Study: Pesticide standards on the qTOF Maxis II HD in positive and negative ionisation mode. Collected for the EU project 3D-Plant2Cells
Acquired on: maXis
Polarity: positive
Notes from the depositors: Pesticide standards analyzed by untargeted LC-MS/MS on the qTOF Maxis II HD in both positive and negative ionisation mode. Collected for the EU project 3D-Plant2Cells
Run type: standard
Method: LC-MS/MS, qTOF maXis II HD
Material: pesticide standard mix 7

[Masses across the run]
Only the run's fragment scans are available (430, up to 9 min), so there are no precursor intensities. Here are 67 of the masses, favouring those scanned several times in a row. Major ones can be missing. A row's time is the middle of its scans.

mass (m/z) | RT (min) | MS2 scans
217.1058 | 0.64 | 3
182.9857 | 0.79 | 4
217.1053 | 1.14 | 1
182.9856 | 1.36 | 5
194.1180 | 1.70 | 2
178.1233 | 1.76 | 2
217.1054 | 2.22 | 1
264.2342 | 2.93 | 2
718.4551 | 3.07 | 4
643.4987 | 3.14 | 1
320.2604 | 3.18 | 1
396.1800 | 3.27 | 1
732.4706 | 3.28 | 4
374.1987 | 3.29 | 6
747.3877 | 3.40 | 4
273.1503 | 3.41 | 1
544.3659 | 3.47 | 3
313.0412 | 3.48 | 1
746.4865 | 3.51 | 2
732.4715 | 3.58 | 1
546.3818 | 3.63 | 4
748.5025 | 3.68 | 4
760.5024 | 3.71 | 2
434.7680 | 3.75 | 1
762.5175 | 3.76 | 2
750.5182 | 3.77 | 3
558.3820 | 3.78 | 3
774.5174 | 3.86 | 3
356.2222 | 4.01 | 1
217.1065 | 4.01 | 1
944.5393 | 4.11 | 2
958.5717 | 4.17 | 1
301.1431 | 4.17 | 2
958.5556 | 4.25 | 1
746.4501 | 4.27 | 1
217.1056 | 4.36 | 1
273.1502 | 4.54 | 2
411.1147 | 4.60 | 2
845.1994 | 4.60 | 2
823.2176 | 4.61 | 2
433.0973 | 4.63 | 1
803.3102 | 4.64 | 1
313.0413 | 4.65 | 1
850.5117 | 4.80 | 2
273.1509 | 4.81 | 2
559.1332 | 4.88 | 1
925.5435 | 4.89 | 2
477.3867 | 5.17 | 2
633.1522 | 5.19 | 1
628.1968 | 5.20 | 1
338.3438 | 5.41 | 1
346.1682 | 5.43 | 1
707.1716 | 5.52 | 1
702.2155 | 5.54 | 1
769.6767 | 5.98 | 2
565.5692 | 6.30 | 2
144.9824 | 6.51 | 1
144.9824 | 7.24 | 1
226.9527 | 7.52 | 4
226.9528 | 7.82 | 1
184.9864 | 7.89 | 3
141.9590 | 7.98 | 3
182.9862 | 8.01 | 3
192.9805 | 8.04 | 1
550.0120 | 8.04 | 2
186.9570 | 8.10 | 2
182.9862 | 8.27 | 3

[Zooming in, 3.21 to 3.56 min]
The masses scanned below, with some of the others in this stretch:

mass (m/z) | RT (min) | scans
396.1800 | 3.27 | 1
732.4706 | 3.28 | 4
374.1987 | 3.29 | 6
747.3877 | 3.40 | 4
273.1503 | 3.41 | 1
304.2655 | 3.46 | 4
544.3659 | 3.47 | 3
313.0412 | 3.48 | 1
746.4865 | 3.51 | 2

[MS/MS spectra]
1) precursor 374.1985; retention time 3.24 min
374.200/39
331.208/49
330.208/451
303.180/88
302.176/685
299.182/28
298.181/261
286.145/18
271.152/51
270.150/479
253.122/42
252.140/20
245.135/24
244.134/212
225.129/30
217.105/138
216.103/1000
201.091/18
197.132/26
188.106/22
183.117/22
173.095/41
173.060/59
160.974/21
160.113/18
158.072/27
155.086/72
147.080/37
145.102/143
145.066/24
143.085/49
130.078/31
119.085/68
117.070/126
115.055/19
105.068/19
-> C21H27NO5, seen as [M+H]+. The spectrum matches Spirotetramat, CCOC(=O)OC1=C(c2cc(C)ccc2C)C(=O)NC12CCC(OC)CC2 (MSI level 2). Class: Benzenoids > Benzene and substituted derivatives.
Peak assignments:
  115.055 = C9H7+
  117.070 = C9H9+
  119.085 = C9H11+
  143.085 = C11H11+
  145.102 = C11H13+
  147.080 = C10H11O+
  155.086 = C12H11+
  160.113 = C11H14N+
  173.060 = C11H9O2+
  183.117 = C14H15+
  201.091 = C13H13O2+
  216.103 = C13H14NO2+
  225.129 = C16H17O+
  244.134 = C15H18NO2+
  252.140 = C17H18NO+
  253.122 = C17H17O2+
  270.150 = C17H20NO2+
  298.181 = C19H24NO2+ (C2H4O3 lost)
  302.176 = C18H24NO3+ (*OC1=C(c2cc(C)ccc2C)C(=O)NC12CCC(OC)CC2)
  330.208 = C20H28NO3+ (CO2 lost)
  374.200 = C21H28NO5+ (precursor)

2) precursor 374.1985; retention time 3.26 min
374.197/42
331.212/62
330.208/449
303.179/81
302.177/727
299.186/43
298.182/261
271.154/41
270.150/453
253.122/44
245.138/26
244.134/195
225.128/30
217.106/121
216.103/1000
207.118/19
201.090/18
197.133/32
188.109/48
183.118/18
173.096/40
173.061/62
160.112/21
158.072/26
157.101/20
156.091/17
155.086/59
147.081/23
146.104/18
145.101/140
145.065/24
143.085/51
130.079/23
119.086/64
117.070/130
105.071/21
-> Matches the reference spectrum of Spirotetramat. Formula C21H27NO5, ion [M+H]+, structure CCOC(=O)OC1=C(c2cc(C)ccc2C)C(=O)NC12CCC(OC)CC2. A positional isomer or stereoisomer could give the same spectrum.
Peak assignments:
  105.071 = C8H9+ (*c1cc(C)ccc1C)
  117.070 = C9H9+
  119.086 = C9H11+
  143.085 = C11H11+
  145.065 = C10H9O+
  145.101 = C11H13+
  147.081 = C10H11O+
  155.086 = C12H11+
  157.101 = C12H13+
  160.112 = C11H14N+
  173.061 = C11H9O2+
  173.096 = C12H13O+
  183.118 = C14H15+
  197.133 = C15H17+
  207.118 = C16H15+
  216.103 = C13H14NO2+
  225.128 = C16H17O+
  244.134 = C15H18NO2+
  253.122 = C17H17O2+
  270.150 = C17H20NO2+
  298.182 = C19H24NO2+ (C2H4O3 lost)
  302.177 = C18H24NO3+ (*OC1=C(c2cc(C)ccc2C)C(=O)NC12CCC(OC)CC2)
  330.208 = C20H28NO3+ (CO2 lost)
  374.197 = C21H28NO5+ (precursor)

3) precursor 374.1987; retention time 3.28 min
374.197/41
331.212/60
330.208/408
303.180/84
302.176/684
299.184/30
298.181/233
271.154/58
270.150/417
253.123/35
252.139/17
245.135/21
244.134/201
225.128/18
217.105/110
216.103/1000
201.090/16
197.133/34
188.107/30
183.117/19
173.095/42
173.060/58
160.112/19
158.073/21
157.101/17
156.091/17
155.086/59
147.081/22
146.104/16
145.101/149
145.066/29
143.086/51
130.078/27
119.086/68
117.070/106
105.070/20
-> Level 2: Spirotetramat | C21H27NO5 | [M+H]+ | CCOC(=O)OC1=C(c2cc(C)ccc2C)C(=O)NC12CCC(OC)CC2 Regioisomers cannot be ruled out by MS2. (Benzene and substituted derivatives).
Peak assignments:
  105.070 = C8H9+ (*c1cc(C)ccc1C)
  117.070 = C9H9+
  119.086 = C9H11+
  143.086 = C11H11+
  145.101 = C11H13+
  147.081 = C10H11O+
  155.086 = C12H11+
  157.101 = C12H13+
  160.112 = C11H14N+
  173.060 = C11H9O2+
  183.117 = C14H15+
  188.107 = C12H14NO+
  197.133 = C15H17+
  216.103 = C13H14NO2+
  225.128 = C16H17O+
  244.134 = C15H18NO2+
  252.139 = C17H18NO+
  253.123 = C17H17O2+
  270.150 = C17H20NO2+
  298.181 = C19H24NO2+ (C2H4O3 lost)
  302.176 = C18H24NO3+ (*OC1=C(c2cc(C)ccc2C)C(=O)NC12CCC(OC)CC2)
  330.208 = C20H28NO3+ (CO2 lost)
  374.197 = C21H28NO5+ (precursor)

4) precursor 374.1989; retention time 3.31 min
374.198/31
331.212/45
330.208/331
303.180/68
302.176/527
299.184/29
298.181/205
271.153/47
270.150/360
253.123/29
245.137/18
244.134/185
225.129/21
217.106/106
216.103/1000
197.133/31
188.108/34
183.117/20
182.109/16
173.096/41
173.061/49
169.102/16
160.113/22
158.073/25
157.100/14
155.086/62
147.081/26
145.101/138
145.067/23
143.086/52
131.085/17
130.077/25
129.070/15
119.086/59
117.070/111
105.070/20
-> Neutral formula C21H27NO5 ([M+H]+); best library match Spirotetramat, SMILES CCOC(=O)OC1=C(c2cc(C)ccc2C)C(=O)NC12CCC(OC)CC2. Compound class: Benzenoids / Benzene and substituted derivatives.
Peak assignments:
  105.070 = C8H9+ (*c1cc(C)ccc1C)
  117.070 = C9H9+
  119.086 = C9H11+
  129.070 = C10H9+
  143.086 = C11H11+
  145.101 = C11H13+
  147.081 = C10H11O+
  155.086 = C12H11+
  160.113 = C11H14N+
  169.102 = C13H13+
  173.061 = C11H9O2+
  173.096 = C12H13O+
  183.117 = C14H15+
  188.108 = C12H14NO+
  197.133 = C15H17+
  216.103 = C13H14NO2+
  225.129 = C16H17O+
  244.134 = C15H18NO2+
  253.123 = C17H17O2+
  270.150 = C17H20NO2+
  298.181 = C19H24NO2+ (C2H4O3 lost)
  302.176 = C18H24NO3+ (*OC1=C(c2cc(C)ccc2C)C(=O)NC12CCC(OC)CC2)
  330.208 = C20H28NO3+ (CO2 lost)
  374.198 = C21H28NO5+ (precursor)

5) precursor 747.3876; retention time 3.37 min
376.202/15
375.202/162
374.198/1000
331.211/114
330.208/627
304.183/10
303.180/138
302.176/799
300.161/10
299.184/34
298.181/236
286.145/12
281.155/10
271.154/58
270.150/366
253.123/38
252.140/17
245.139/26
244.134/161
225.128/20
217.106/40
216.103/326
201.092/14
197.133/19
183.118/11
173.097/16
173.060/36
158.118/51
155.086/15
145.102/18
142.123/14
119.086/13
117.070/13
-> [2M+H]+ of C21H27NO5; best candidate, uncertain: Spirotetramat, CCOC(=O)OC1=C(c2cc(C)ccc2C)C(=O)NC12CCC(OC)CC2. This ion alone may not settle the call.
Peak assignments:
  158.118 = C8H16NO2+
  216.103 = C13H14NO2+
  244.134 = C15H18NO2+
  270.150 = C17H20NO2+
  298.181 = C19H24NO2+
  302.176 = C18H24NO3+
  330.208 = C20H28NO3+
  374.198 = C21H28NO5+

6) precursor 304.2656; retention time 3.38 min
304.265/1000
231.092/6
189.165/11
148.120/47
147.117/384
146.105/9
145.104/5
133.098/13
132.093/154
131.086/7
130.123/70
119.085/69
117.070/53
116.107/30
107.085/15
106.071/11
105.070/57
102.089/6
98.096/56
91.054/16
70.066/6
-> Fenpropimorph, CC(Cc1ccc(C(C)(C)C)cc1)CN1CC(C)OC(C)C1; C20H33NO, [M+H]+. No standard was run. Class: Benzene and substituted derivatives.
Structure candidates for C20H33NO [M+H]+, most likely first:
  Fenpropimorph, CC(Cc1ccc(C(C)(C)C)cc1)CN1CC(C)OC(C)C1, p=100%
  something else, p=0%
Peak assignments:
  91.054 = C7H7+ benzyl/tropylium
  98.096 = C6H12N+
  105.070 = C8H9+
  116.107 = C6H14NO+ (*N1CC(C)OC(C)C1)
  117.070 = C9H9+
  119.085 = C9H11+
  130.123 = C7H16NO+ (*CN1CC(C)OC(C)C1)
  132.093 = C10H12+•
  147.117 = C11H15+ (*Cc1ccc(C(C)(C)C)cc1)
  304.265 = C20H34NO+ (precursor)

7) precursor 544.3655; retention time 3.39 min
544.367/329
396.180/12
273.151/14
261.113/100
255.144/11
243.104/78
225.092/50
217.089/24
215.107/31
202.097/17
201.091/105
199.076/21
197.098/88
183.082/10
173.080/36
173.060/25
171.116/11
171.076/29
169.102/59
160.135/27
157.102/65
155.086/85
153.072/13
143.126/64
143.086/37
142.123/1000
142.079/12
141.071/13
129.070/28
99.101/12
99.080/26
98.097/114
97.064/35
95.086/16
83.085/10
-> [M+H]+ of C32H49NO6; best candidate, uncertain: CCC1CCCC(OC2CCC(N(C)C)C(C)O2)C(C)C(=O)C2=CC3C(C=CC4CC(O)CC43)C2CC(=O)O1. Class: Organooxygen compounds.
Structure candidates for C32H49NO6 [M+H]+, most likely first:
  CCC1CCCC(OC2CCC(N(C)C)C(C)O2)C(C)C(=O)C2=CC3C(C=CC4CC(O)CC43)C2CC(=O)O1, p=66%
  something else, p=34%
Peak assignments:
  98.097 = C6H12N+
  142.123 = C8H16NO+
  155.086 = C12H11+
  157.102 = C12H13+
  169.102 = C13H13+
  201.091 = C13H13O2+
  225.092 = C15H13O2+
  261.113 = C15H17O4+
  544.367 = C32H50NO6+ (precursor)

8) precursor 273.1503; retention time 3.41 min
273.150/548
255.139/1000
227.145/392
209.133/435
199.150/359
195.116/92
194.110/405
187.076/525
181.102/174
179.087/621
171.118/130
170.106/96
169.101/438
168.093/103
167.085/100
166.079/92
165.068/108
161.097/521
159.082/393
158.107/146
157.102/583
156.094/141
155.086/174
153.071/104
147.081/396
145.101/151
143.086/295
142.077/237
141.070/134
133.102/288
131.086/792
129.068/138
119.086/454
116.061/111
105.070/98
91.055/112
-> Ion C17H21O3+, likely [M+H]+ of C17H20O3; structure open.
Structure candidates for C17H20O3 [M+H]+, most likely first:
  Spiromesifen Metabolite M01, Cc1cc(C)c(C2=C(O)C3(CCCC3)OC2=O)c(C)c1, p=32%
  Cc1cc(C2CC2)cc(C)c1C1=C(O)C(C)(C)OC1=O, p=7%
  Cc1cc(C)c2c(c1)C(O)C1C2C(=O)OC12CCCC2, p=4%
  C=C(C)C1(C)OC(=O)C(c2c(C)cc(C)cc2C)=C1O, p=3%
  something else, p=54%
Peak assignments:
  91.055 = C7H7+
  105.070 = C8H9+
  119.086 = C9H11+
  131.086 = C10H11+
  133.102 = C10H13+
  141.070 = C11H9+
  142.077 = C11H10+•
  143.086 = C11H11+
  145.101 = C11H13+
  147.081 = C10H11O+
  153.071 = C12H9+
  155.086 = C12H11+
  156.094 = C12H12+•
  157.102 = C12H13+
  159.082 = C11H11O+
  161.097 = C11H13O+
  169.101 = C13H13+
  179.087 = C14H11+
  181.102 = C14H13+ (C3H8O3 lost)
  187.076 = C12H11O2+ (C5H10O lost)
  194.110 = C15H14+•
  209.133 = C16H17+ (CH2O2 + H2O lost)
  227.145 = C16H19O+ (CH2O2 lost)
  255.139 = C17H19O2+ (H2O lost)
  273.150 = C17H21O3+ (precursor)

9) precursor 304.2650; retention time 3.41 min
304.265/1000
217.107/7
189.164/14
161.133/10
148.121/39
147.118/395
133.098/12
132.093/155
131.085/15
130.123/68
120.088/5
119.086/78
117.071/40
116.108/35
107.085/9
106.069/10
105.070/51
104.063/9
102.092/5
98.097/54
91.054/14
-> Fenpropimorph, CC(Cc1ccc(C(C)(C)C)cc1)CN1CC(C)OC(C)C1; C20H33NO, [M+H]+. No standard was run. Class: Benzene and substituted derivatives.
Structure candidates for C20H33NO [M+H]+, most likely first:
  Fenpropimorph, CC(Cc1ccc(C(C)(C)C)cc1)CN1CC(C)OC(C)C1, p=100%
  something else, p=0%
Peak assignments:
  98.097 = C6H12N+
  105.070 = C8H9+
  116.108 = C6H14NO+ (*N1CC(C)OC(C)C1)
  117.071 = C9H9+
  119.086 = C9H11+
  130.123 = C7H16NO+ (*CN1CC(C)OC(C)C1)
  132.093 = C10H12+•
  147.118 = C11H15+ (*Cc1ccc(C(C)(C)C)cc1)
  304.265 = C20H34NO+ (precursor)

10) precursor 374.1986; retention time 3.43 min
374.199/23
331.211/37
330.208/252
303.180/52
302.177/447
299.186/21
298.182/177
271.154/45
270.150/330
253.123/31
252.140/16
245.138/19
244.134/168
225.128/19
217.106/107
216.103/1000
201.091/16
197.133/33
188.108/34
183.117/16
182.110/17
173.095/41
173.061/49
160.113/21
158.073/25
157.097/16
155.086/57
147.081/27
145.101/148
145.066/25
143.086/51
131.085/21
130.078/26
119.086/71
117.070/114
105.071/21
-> C21H27NO5, seen as [M+H]+. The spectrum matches Spirotetramat, CCOC(=O)OC1=C(c2cc(C)ccc2C)C(=O)NC12CCC(OC)CC2 (MSI level 2).
Peak assignments:
  105.071 = C8H9+ (*c1cc(C)ccc1C)
  117.070 = C9H9+
  119.086 = C9H11+
  131.085 = C10H11+
  143.086 = C11H11+
  145.101 = C11H13+
  147.081 = C10H11O+
  155.086 = C12H11+
  160.113 = C11H14N+
  173.061 = C11H9O2+
  183.117 = C14H15+
  188.108 = C12H14NO+
  197.133 = C15H17+
  201.091 = C13H13O2+
  216.103 = C13H14NO2+
  225.128 = C16H17O+
  244.134 = C15H18NO2+
  252.140 = C17H18NO+
  253.123 = C17H17O2+
  270.150 = C17H20NO2+
  298.182 = C19H24NO2+ (C2H4O3 lost)
  302.177 = C18H24NO3+ (*OC1=C(c2cc(C)ccc2C)C(=O)NC12CCC(OC)CC2)
  330.208 = C20H28NO3+ (CO2 lost)
  374.199 = C21H28NO5+ (precursor)

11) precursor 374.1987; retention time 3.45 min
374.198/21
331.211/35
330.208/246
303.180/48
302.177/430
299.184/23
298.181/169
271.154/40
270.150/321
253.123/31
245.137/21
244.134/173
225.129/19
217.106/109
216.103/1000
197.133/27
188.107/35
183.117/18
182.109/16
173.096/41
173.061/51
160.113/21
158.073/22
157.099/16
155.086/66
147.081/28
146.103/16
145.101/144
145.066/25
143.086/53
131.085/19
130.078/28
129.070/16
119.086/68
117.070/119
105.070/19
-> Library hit: Spirotetramat; C21H27NO5; [M+H]+; CCOC(=O)OC1=C(c2cc(C)ccc2C)C(=O)NC12CCC(OC)CC2. Compound class: Benzene and substituted derivatives.
Peak assignments:
  105.070 = C8H9+ (*c1cc(C)ccc1C)
  117.070 = C9H9+
  119.086 = C9H11+
  129.070 = C10H9+
  131.085 = C10H11+
  143.086 = C11H11+
  145.066 = C10H9O+
  145.101 = C11H13+
  147.081 = C10H11O+
  155.086 = C12H11+
  160.113 = C11H14N+
  173.061 = C11H9O2+
  173.096 = C12H13O+
  183.117 = C14H15+
  188.107 = C12H14NO+
  197.133 = C15H17+
  216.103 = C13H14NO2+
  225.129 = C16H17O+
  244.134 = C15H18NO2+
  253.123 = C17H17O2+
  270.150 = C17H20NO2+
  298.181 = C19H24NO2+ (C2H4O3 lost)
  302.177 = C18H24NO3+ (*OC1=C(c2cc(C)ccc2C)C(=O)NC12CCC(OC)CC2)
  330.208 = C20H28NO3+ (CO2 lost)
  374.198 = C21H28NO5+ (precursor)

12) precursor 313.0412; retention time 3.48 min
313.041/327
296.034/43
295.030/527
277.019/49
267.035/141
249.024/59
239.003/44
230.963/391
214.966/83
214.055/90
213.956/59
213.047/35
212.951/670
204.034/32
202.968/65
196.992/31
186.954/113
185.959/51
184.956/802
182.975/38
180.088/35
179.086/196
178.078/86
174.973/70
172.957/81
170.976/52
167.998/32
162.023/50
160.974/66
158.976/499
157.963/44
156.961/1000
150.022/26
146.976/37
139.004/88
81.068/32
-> [M+H]+ of C15H14Cl2O3; probably Spirodiclofen-enol, O=C1OC2(CCCCC2)C(O)=C1c1ccc(Cl)cc1Cl or a near isomer. Class: Benzene and substituted derivatives.
Structure candidates for C15H14Cl2O3 [M+H]+, most likely first:
  Spirodiclofen-enol, O=C1OC2(CCCCC2)C(O)=C1c1ccc(Cl)cc1Cl, p=28%
  O=C1OC2(CCCCC2)C(O)=C1c1c(Cl)cccc1Cl (in silico), p=4%
  O=C1OC2(CCCCC2)C(O)=C1c1cc(Cl)cc(Cl)c1, p=3%
  something else, p=65%
Peak assignments:
  156.961 = C7H3Cl2+
  158.976 = C7H5Cl2+
  170.976 = C8H5Cl2+
  172.957 = C7H3Cl2O+
  179.086 = C14H11+
  184.956 = C8H3Cl2O+
  212.951 = C9H3Cl2O2+
  214.966 = C9H5Cl2O2+ (C6H10O lost)
  230.963 = C9H5Cl2O3+ (C6H10 lost)
  239.003 = C12H9Cl2O+ (C3H6O2 lost)
  249.024 = C14H11Cl2+ (CH2O2 + H2O lost)
  267.035 = C14H13Cl2O+ (CH2O2 lost)
  277.019 = C15H11Cl2O+ (2 H2O lost)
  295.030 = C15H13Cl2O2+ (H2O lost)
  313.041 = C15H15Cl2O3+ (precursor)

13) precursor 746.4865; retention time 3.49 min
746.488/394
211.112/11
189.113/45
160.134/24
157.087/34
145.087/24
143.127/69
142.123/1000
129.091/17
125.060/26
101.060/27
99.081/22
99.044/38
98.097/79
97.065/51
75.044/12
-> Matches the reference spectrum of Spinosyn D. Formula C42H67NO10, ion [M+H]+, structure CCC1CCCC(OC2CCC(N(C)C)C(C)O2)C(C)C(=O)C2=CC3C(C=C(C)C4CC(OC5OC(C)C(OC)C(OC)C5OC)CC43)C2CC(=O)O1. Isomers are not excluded. Belongs to Organic oxygen compounds > Organooxygen compounds.
Peak assignments:
  75.044 = C3H7O2+
  97.065 = C6H9O+
  98.097 = C6H12N+
  99.044 = C5H7O2+
  99.081 = C6H11O+
  101.060 = C5H9O2+
  125.060 = C7H9O2+
  129.091 = C7H13O2+
  142.123 = C8H16NO+
  145.087 = C7H13O3+
  157.087 = C8H13O3+
  160.134 = C8H18NO2+
  189.113 = C9H17O4+
  746.488 = C42H68NO10+ (precursor)

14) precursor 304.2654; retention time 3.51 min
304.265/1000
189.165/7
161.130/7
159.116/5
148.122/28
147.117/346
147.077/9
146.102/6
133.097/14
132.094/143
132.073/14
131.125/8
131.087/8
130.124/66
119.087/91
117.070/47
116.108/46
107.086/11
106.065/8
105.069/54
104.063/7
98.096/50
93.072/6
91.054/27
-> Fenpropimorph, CC(Cc1ccc(C(C)(C)C)cc1)CN1CC(C)OC(C)C1; C20H33NO, [M+H]+. No standard was run. Class: Benzene and substituted derivatives.
Structure candidates for C20H33NO [M+H]+, most likely first:
  Fenpropimorph, CC(Cc1ccc(C(C)(C)C)cc1)CN1CC(C)OC(C)C1, p=100%
  something else, p=0%
Peak assignments:
  91.054 = C7H7+ benzyl/tropylium
  98.096 = C6H12N+
  116.108 = C6H14NO+ (*N1CC(C)OC(C)C1)
  117.070 = C9H9+
  119.087 = C9H11+
  130.124 = C7H16NO+ (*CN1CC(C)OC(C)C1)
  132.094 = C10H12+•
  147.117 = C11H15+ (*Cc1ccc(C(C)(C)C)cc1)
  304.265 = C20H34NO+ (precursor)

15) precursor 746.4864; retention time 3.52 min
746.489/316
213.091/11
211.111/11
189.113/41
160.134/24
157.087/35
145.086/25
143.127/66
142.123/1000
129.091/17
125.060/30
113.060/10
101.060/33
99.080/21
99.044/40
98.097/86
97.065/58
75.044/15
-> C42H67NO10, seen as [M+H]+. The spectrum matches Spinosyn D, CCC1CCCC(OC2CCC(N(C)C)C(C)O2)C(C)C(=O)C2=CC3C(C=C(C)C4CC(OC5OC(C)C(OC)C(OC)C5OC)CC43)C2CC(=O)O1 (MSI level 2). Regioisomers cannot be ruled out by MS2. Belongs to Organooxygen compounds.
Peak assignments:
  75.044 = C3H7O2+
  97.065 = C6H9O+
  98.097 = C6H12N+
  99.044 = C5H7O2+
  99.080 = C6H11O+
  101.060 = C5H9O2+
  125.060 = C7H9O2+
  129.091 = C7H13O2+
  142.123 = C8H16NO+
  145.086 = C7H13O3+
  157.087 = C8H13O3+
  160.134 = C8H18NO2+
  189.113 = C9H17O4+
  746.489 = C42H68NO10+ (precursor)

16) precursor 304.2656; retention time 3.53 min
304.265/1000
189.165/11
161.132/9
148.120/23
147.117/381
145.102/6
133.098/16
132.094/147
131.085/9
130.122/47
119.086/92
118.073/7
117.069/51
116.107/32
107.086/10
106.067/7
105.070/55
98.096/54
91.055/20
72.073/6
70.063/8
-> Fenpropimorph, CC(Cc1ccc(C(C)(C)C)cc1)CN1CC(C)OC(C)C1; C20H33NO, [M+H]+. No standard was run. Class: Benzene and substituted derivatives.
Structure candidates for C20H33NO [M+H]+, most likely first:
  Fenpropimorph, CC(Cc1ccc(C(C)(C)C)cc1)CN1CC(C)OC(C)C1, p=100%
  something else, p=0%
Peak assignments:
  91.055 = C7H7+ benzyl/tropylium
  98.096 = C6H12N+
  105.070 = C8H9+
  116.107 = C6H14NO+ (*N1CC(C)OC(C)C1)
  119.086 = C9H11+
  130.122 = C7H16NO+ (*CN1CC(C)OC(C)C1)
  132.094 = C10H12+•
  147.117 = C11H15+ (*Cc1ccc(C(C)(C)C)cc1)
  304.265 = C20H34NO+ (precursor)

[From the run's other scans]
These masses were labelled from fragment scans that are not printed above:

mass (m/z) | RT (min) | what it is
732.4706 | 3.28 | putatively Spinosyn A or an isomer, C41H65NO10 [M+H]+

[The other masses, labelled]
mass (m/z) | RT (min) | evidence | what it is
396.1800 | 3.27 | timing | probably [M+Na]+ of the molecule that gives 374.1987 (putatively Spirotetramat)
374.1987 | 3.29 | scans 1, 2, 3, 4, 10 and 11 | putatively Spirotetramat, C21H27NO5 [M+H]+
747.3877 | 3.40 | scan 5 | tentatively Spirotetramat, C21H27NO5 [2M+H]+
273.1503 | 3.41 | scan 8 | probably C17H20O3 [M+H]+
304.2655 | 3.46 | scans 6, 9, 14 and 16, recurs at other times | Fenpropimorph, C20H33NO [M+H]+ (perhaps background, or a peak's tail)
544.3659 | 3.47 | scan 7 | tentatively CCC1CCCC(OC2CCC(N(C)C)C(C)O2)C(C)C(=O)C2=CC3C(C=CC4CC(O)CC43)C2CC(=O)O1, C32H49NO6 [M+H]+
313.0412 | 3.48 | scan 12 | likely Spirodiclofen-enol or an isomer, C15H14Cl2O3 [M+H]+
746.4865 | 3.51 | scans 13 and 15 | putatively Spinosyn D or an isomer, C42H67NO10 [M+H]+

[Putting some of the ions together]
- At 3.29 min, 2 masses probably come from one molecule, putatively Spirotetramat (C21H27NO5): 374.1987 [M+H]+ and 396.1800 [M+Na]+.